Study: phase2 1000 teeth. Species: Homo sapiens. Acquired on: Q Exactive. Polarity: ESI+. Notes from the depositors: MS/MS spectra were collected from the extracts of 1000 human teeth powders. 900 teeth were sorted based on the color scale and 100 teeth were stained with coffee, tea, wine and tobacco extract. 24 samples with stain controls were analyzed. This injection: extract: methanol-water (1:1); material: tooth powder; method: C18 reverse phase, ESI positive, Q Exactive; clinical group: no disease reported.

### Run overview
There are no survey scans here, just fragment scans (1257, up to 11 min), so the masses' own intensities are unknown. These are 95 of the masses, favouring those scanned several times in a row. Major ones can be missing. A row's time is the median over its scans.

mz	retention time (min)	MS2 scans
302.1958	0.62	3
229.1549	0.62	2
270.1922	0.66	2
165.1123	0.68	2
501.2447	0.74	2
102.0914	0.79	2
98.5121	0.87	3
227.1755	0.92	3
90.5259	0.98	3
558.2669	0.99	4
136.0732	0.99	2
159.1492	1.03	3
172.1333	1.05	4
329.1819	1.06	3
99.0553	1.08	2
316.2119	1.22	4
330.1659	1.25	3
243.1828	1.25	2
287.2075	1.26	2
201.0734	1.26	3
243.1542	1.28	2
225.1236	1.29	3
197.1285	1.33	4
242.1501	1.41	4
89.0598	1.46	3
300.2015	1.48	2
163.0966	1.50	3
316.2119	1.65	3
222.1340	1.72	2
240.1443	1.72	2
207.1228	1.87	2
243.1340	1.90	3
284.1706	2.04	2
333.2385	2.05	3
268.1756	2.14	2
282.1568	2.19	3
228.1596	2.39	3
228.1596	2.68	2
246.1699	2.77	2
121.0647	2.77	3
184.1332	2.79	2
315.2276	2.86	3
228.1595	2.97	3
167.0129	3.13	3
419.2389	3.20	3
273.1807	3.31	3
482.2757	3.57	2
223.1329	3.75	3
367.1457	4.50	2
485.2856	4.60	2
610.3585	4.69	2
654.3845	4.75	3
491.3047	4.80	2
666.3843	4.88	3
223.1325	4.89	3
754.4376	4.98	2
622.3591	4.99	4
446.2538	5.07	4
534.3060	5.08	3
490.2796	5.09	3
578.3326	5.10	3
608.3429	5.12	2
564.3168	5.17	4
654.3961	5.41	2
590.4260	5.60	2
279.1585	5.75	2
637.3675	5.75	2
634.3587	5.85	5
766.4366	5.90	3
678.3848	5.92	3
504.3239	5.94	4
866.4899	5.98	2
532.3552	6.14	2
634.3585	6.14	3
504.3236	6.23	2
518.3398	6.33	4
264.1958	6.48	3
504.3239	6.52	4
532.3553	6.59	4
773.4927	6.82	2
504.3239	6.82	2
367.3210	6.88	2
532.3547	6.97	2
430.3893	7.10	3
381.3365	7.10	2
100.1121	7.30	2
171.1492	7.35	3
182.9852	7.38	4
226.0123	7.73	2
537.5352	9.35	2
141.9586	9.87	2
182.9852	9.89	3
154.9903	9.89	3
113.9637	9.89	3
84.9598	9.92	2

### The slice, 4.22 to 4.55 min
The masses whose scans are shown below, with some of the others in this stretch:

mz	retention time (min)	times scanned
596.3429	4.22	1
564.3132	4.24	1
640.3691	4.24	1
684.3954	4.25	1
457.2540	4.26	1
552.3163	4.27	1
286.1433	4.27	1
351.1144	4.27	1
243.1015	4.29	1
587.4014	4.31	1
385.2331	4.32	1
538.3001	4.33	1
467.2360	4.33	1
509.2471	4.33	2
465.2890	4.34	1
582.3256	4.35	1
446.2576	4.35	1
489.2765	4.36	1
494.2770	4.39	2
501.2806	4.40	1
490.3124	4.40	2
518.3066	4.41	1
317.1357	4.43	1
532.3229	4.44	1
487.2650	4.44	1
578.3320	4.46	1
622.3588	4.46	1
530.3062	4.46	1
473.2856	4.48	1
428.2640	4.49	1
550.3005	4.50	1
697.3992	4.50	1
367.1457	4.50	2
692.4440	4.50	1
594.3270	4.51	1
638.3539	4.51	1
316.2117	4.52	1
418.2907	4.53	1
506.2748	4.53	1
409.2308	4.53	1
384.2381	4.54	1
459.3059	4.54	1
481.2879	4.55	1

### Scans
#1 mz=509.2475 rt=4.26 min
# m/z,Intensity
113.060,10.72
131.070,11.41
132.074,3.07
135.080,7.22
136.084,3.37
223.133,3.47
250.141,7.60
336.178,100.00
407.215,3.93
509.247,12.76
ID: Likely formula C23H38N2O9 ([M+Na]+, ion C23H38N2NaO9+). A better scan would help confirm this. (p = 0.73).
Peak assignments: 113.060: C6H9O2+; 131.070: C6H11O3+; 135.080: C9H11O+; 250.141: C12H21NNaO3+; 336.178: C16H27NNaO5+ (loss of C7H11NO4); 509.247: C23H38N2NaO9+ precursor

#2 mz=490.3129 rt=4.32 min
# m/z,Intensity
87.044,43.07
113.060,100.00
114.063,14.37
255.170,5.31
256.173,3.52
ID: Likely formula C23H40N2O8 ([M+NH4]+, ion C23H44N3O8+). A better scan would help confirm this. (p = 0.75).
Peak assignments: 87.044: C4H7O2+; 113.060: C6H9O2+; 255.170: C13H23N2O3+

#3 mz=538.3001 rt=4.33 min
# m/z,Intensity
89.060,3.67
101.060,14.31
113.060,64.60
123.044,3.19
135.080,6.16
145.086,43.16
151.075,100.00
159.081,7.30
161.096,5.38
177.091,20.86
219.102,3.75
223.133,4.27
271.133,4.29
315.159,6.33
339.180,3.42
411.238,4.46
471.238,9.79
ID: Likely formula C28H40O9 ([M+NH4]+, ion C28H44NO9+). (p = 0.83).
Possible structures for C28H40O9 [M+NH4]+ (probability): Glaucoside A, COC1CC(OC2CC3=CCC4C(=O)OC5COC6(C)OC=C(CCC4C3(C)CC2O)C56)OC(C)C1O (10%); Withaperuvin, CC1=C(C)C(=O)OC(C(C)(O)C2(O)CCC3(O)C4CC(O)C5(O)C(O)C=CC(=O)C5(C)C4CCC32C)C1 (6%); Paniculatumoside b, COC1CC(OC2CCC3(C)C(=CCC4C(=O)OC5COC6(C)OC(O)C(=CCC43)C56)C2)OC(C)C1O (5%); none of these (79%)
Peak assignments: 101.060: C5H9O2+; 113.060: C6H9O2+; 135.080: C9H11O+; 145.086: C7H13O3+; 151.075: C9H11O2+; 159.081: C11H11O+; 161.096: C11H13O+; 177.091: C11H13O2+; 223.133: C13H19O3+; 271.133: C17H19O3+; 315.159: C19H23O4+; 411.238: C22H35O7+ (loss of C6H9NO2); 471.238: C27H35O7+

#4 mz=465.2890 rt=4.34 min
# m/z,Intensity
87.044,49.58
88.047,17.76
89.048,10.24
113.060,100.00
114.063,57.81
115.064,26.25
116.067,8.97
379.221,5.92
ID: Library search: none. No formula scored well. Fragments with one fitting formula: 113.060 C6H9O2+, 87.044 C4H7O2+.

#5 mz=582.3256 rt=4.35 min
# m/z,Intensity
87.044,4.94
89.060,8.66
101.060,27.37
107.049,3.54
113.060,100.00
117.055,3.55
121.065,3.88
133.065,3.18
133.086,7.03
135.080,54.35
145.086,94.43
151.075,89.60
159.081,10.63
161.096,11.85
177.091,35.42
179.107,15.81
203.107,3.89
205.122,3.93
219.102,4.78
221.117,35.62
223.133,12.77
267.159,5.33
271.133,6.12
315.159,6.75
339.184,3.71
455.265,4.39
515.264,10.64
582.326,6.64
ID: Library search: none. Candidate ion formulas, none certain: C30H48NO10+ 0.35. Fragments with one fitting formula: 145.086 C7H13O3+, 133.086 C6H13O3+, 113.060 C6H9O2+, 101.060 C5H9O2+, 89.060 C4H9O2+.

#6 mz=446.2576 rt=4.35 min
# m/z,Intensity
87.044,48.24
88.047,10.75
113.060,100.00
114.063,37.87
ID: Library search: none. No formula scored well. Fragments with one fitting formula: 113.060 C6H9O2+, 87.044 C4H7O2+.

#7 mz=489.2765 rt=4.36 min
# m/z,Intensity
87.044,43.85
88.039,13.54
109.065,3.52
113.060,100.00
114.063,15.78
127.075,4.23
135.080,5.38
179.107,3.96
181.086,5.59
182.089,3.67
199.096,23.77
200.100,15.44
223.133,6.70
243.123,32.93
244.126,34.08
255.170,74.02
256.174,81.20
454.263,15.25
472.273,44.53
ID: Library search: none. No formula scored well. Fragments with one fitting formula: 88.039 C3H6NO2+, 87.044 C4H7O2+.

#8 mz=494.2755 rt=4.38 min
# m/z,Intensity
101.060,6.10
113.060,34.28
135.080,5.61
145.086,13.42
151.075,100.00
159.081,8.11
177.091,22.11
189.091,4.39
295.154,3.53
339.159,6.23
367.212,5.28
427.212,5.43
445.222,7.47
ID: Tentative composition C26H40NO8+. This ion alone may not settle the call. (p = 0.61).
Peak assignments: 101.060: C5H9O2+; 113.060: C6H9O2+; 135.080: C9H11O+; 145.086: C7H13O3+; 151.075: C9H11O2+; 159.081: C11H11O+; 177.091: C11H13O2+; 189.091: C12H13O2+; 367.212: C20H31O6+ (loss of C6H9NO2); 427.212: C25H31O6+; 445.222: C25H33O7+

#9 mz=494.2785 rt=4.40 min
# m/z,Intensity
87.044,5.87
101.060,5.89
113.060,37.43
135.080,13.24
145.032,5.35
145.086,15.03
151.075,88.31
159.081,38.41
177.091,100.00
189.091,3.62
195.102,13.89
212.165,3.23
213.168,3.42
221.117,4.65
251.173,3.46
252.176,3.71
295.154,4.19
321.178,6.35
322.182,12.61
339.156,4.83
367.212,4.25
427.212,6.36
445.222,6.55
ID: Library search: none. No formula scored well. Fragments with one fitting formula: 145.086 C7H13O3+, 101.060 C5H9O2+, 87.044 C4H7O2+.

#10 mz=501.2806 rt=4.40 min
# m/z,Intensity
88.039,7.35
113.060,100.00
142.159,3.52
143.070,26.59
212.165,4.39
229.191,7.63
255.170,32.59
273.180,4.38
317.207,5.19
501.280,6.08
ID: Likely formula C24H40N2O9 ([M+H]+, ion C24H41N2O9+). (p = 0.79).
Possible structures for C24H40N2O9 [M+H]+ (probability): C=C(C)C(=O)OCCOC(=O)NCC(C)CC(C)(C)CCNC(=O)OCC(O)COC(=O)C(=C)C (in silico) (18%); C=C(C)C(=O)OCCOC(=O)NCCC(O)C(C)(C)CC(C)CNC(=O)OCCOC(=O)C(=C)C (in silico) (3%); none of these (79%)
Peak assignments: 88.039: C3H6NO2+; 113.060: C6H9O2+; 143.070: C7H11O3+; 212.165: C12H22NO2+; 229.191: C12H25N2O2+; 255.170: C13H23N2O3+; 273.180: C13H25N2O4+; 317.207: C15H29N2O5+ (loss of C9H12O4); 501.280: C24H41N2O9+ precursor

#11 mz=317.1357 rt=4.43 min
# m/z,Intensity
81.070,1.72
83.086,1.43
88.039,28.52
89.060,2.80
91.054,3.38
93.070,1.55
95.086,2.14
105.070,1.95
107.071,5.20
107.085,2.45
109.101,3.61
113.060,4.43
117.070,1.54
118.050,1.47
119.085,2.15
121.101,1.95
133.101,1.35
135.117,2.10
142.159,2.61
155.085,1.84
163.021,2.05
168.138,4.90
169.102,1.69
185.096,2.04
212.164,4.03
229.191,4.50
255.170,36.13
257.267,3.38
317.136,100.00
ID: Tentative composition C16H22NaO5+. This ion alone may not settle the call.

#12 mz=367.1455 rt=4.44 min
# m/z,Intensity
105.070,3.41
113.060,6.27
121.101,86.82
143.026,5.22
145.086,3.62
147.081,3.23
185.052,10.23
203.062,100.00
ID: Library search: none. Candidate ion formulas, none certain: C21H20FN2O3+ 0.60. The first would be C21H19FN2O3 as [M+H]+. Under C21H20FN2O3+: assigned ions: 203.062 C11H8FN2O+, 185.052 C11H6FN2+, 143.026 C5H4FN2O2+, 121.101 C9H13+, 113.060 C6H9O2+.

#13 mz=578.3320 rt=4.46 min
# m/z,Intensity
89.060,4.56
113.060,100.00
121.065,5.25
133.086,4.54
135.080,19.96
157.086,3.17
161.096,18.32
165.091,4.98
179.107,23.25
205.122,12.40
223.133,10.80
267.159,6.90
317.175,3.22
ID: Likely formula C31H44O9 ([M+NH4]+, ion C31H48NO9+). (p = 0.86).
Peak assignments: 113.060: C6H9O2+; 121.065: C8H9O+; 135.080: C9H11O+; 161.096: C11H13O+; 165.091: C10H13O2+; 179.107: C11H15O2+; 205.122: C13H17O2+; 223.133: C13H19O3+; 267.159: C15H23O4+

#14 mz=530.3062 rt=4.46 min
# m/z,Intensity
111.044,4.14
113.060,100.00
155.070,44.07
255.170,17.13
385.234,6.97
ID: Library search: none. Candidate ion formulas, none certain: C25H44N3O9+ 0.25. Fragments with one fitting formula: 155.070 C8H11O3+.

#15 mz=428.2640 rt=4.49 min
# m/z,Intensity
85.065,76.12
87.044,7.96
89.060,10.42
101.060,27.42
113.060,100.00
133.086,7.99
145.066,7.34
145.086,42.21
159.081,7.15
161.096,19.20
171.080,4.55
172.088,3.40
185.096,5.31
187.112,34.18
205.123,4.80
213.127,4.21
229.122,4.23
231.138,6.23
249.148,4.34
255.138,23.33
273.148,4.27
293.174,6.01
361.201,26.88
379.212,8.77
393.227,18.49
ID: Likely formula C22H34O7 ([M+NH4]+, ion C22H38NO7+). (p = 0.91).
Peak assignments: 85.065: C5H9O+; 87.044: C4H7O2+; 89.060: C4H9O2+; 101.060: C5H9O2+; 113.060: C6H9O2+; 133.086: C6H13O3+; 145.066: C10H9O+; 145.086: C7H13O3+; 159.081: C11H11O+; 161.096: C11H13O+; 171.080: C12H11O+; 185.096: C13H13O+; 187.112: C13H15O+; 205.123: C13H17O2+; 213.127: C15H17O+; 229.122: C15H17O2+; 231.138: C15H19O2+; 249.148: C15H21O3+ (loss of C7H17NO4); 293.174: C17H25O4+ (loss of C5H13NO3); 361.201: C21H29O5+; 379.212: C21H31O6+; 393.227: C22H33O6+ (loss of H2O + NH3)

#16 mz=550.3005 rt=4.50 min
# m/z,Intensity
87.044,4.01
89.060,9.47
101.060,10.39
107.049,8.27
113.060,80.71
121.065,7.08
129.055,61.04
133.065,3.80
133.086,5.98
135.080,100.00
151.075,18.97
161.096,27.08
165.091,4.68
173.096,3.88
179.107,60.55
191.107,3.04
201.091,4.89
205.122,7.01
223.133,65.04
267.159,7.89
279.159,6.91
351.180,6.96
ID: Likely formula C29H40O9 ([M+NH4]+, ion C29H44NO9+). (p = 0.79).
Peak assignments: 87.044: C4H7O2+; 89.060: C4H9O2+; 101.060: C5H9O2+; 107.049: C7H7O+; 113.060: C6H9O2+; 121.065: C8H9O+; 129.055: C6H9O3+; 133.086: C6H13O3+; 135.080: C9H11O+; 151.075: C9H11O2+; 161.096: C11H13O+; 165.091: C10H13O2+; 179.107: C11H15O2+; 201.091: C13H13O2+; 205.122: C13H17O2+; 223.133: C13H19O3+; 267.159: C15H23O4+; 279.159: C16H23O4+; 351.180: C19H27O6+ (loss of C10H17NO3)

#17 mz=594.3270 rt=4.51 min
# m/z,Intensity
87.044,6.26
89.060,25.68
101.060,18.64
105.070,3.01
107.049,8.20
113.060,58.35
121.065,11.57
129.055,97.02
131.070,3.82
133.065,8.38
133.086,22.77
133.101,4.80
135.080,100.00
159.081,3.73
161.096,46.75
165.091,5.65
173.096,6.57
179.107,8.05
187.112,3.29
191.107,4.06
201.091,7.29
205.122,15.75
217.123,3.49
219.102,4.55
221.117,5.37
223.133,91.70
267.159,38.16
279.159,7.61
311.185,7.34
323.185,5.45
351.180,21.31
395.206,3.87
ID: Likely formula C31H44O10 ([M+NH4]+, ion C31H48NO10+). (p = 0.81).
Peak assignments: 87.044: C4H7O2+; 89.060: C4H9O2+; 101.060: C5H9O2+; 107.049: C7H7O+; 113.060: C6H9O2+; 121.065: C8H9O+; 129.055: C6H9O3+; 133.065: C9H9O+; 133.086: C6H13O3+; 133.101: C10H13+; 135.080: C9H11O+; 161.096: C11H13O+; 165.091: C10H13O2+; 173.096: C12H13O+; 179.107: C11H15O2+; 191.107: C12H15O2+; 201.091: C13H13O2+; 205.122: C13H17O2+; 219.102: C13H15O3+; 221.117: C13H17O3+; 223.133: C13H19O3+; 267.159: C15H23O4+; 279.159: C16H23O4+; 311.185: C17H27O5+; 323.185: C18H27O5+; 351.180: C19H27O6+

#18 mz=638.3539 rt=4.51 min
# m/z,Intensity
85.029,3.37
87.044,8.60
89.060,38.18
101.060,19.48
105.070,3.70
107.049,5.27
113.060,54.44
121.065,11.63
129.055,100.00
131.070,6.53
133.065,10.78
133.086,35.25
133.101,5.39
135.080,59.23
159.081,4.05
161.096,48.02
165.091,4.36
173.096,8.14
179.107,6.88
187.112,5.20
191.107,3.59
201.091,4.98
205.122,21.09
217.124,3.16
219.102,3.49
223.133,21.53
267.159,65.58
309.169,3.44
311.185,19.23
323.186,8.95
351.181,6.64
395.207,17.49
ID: Tentative composition C33H52NO11+. This ion alone may not settle the call. (p = 0.56).
Peak assignments: 87.044: C4H7O2+; 89.060: C4H9O2+; 101.060: C5H9O2+; 107.049: C7H7O+; 113.060: C6H9O2+; 121.065: C8H9O+; 129.055: C6H9O3+; 131.070: C6H11O3+; 133.065: C9H9O+; 133.086: C6H13O3+; 133.101: C10H13+; 135.080: C9H11O+; 159.081: C11H11O+; 161.096: C11H13O+; 165.091: C10H13O2+; 173.096: C12H13O+; 179.107: C11H15O2+; 187.112: C13H15O+; 201.091: C13H13O2+; 205.122: C13H17O2+; 223.133: C13H19O3+; 267.159: C15H23O4+; 311.185: C17H27O5+; 323.186: C18H27O5+; 351.181: C19H27O6+; 395.207: C21H31O7+

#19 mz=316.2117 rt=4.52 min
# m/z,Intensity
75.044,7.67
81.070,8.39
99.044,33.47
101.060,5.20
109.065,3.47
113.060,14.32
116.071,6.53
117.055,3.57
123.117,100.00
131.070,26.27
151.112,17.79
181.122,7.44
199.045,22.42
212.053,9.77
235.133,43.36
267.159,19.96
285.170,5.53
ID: Likely formula C16H26O5 ([M+NH4]+, ion C16H30NO5+). (p = 0.97).
Peak assignments: 75.044: C3H7O2+; 81.070: C6H9+; 99.044: C5H7O2+; 101.060: C5H9O2+; 113.060: C6H9O2+; 123.117: C9H15+ (loss of C7H15NO5); 131.070: C6H11O3+ (loss of C10H19NO2); 151.112: C10H15O+ (loss of C6H15NO4); 181.122: C11H17O2+ (loss of C5H13NO3); 235.133: C14H19O3+; 267.159: C15H23O4+; 285.170: C15H25O5+ (loss of CH5N)

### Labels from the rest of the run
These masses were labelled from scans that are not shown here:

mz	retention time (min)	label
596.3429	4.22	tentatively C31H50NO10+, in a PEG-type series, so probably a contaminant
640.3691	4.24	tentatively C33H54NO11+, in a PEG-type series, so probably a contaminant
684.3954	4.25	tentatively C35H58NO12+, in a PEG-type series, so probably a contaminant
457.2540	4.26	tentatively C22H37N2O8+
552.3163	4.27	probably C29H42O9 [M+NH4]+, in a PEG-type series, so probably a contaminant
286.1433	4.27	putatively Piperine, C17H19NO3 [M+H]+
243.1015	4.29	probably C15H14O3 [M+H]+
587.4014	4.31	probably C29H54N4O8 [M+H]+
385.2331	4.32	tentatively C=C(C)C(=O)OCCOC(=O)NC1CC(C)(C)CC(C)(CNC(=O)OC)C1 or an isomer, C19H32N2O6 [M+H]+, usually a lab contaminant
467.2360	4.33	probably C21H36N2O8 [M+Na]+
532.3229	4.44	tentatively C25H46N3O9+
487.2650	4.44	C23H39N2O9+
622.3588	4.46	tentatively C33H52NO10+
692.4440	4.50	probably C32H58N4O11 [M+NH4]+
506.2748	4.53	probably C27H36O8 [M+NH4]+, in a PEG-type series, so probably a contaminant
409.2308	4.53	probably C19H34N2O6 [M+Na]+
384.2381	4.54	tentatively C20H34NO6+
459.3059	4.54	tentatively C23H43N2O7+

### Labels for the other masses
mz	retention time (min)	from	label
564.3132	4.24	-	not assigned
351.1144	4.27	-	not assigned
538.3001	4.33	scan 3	probably C28H40O9 [M+NH4]+
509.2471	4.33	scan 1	probably C23H38N2O9 [M+Na]+
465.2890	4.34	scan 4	not assigned
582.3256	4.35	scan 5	not assigned
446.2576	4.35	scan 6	not assigned
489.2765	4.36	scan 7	not assigned
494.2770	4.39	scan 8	tentatively C26H40NO8+
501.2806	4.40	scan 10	probably C24H40N2O9 [M+H]+
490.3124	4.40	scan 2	probably C23H40N2O8 [M+NH4]+
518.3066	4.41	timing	probably [M+NH4]+ of the molecule that gives 501.2806 (C24H40N2O9)
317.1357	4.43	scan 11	tentatively C16H22NaO5+
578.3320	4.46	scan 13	probably C31H44O9 [M+NH4]+
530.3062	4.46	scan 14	not assigned
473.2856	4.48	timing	probably [M+H]+ of the molecule that gives 490.3124 (C23H40N2O8)
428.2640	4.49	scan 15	probably C22H34O7 [M+NH4]+
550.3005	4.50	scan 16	probably C29H40O9 [M+NH4]+, in a PEG-type series, so probably a contaminant
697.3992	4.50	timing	probably [M+Na]+ of the molecule that gives 692.4440 (C32H58N4O11)
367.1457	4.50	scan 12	not assigned
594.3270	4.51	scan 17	probably C31H44O10 [M+NH4]+, in a PEG-type series, so probably a contaminant
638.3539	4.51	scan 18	tentatively C33H52NO11+, in a PEG-type series, so probably a contaminant
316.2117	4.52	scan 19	probably C16H26O5 [M+NH4]+
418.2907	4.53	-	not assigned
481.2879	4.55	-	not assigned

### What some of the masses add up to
- At 4.40 min, 2 masses probably come from one molecule, C24H40N2O9: 501.2806 [M+H]+ and 518.3066 [M+NH4]+.
- At 4.40 min, 2 masses probably come from one molecule, C23H40N2O8: 490.3124 [M+NH4]+ and 473.2856 [M+H]+.
- At 4.50 min, 2 masses probably come from one molecule, C32H58N4O11: 692.4440 [M+NH4]+ and 697.3992 [M+Na]+.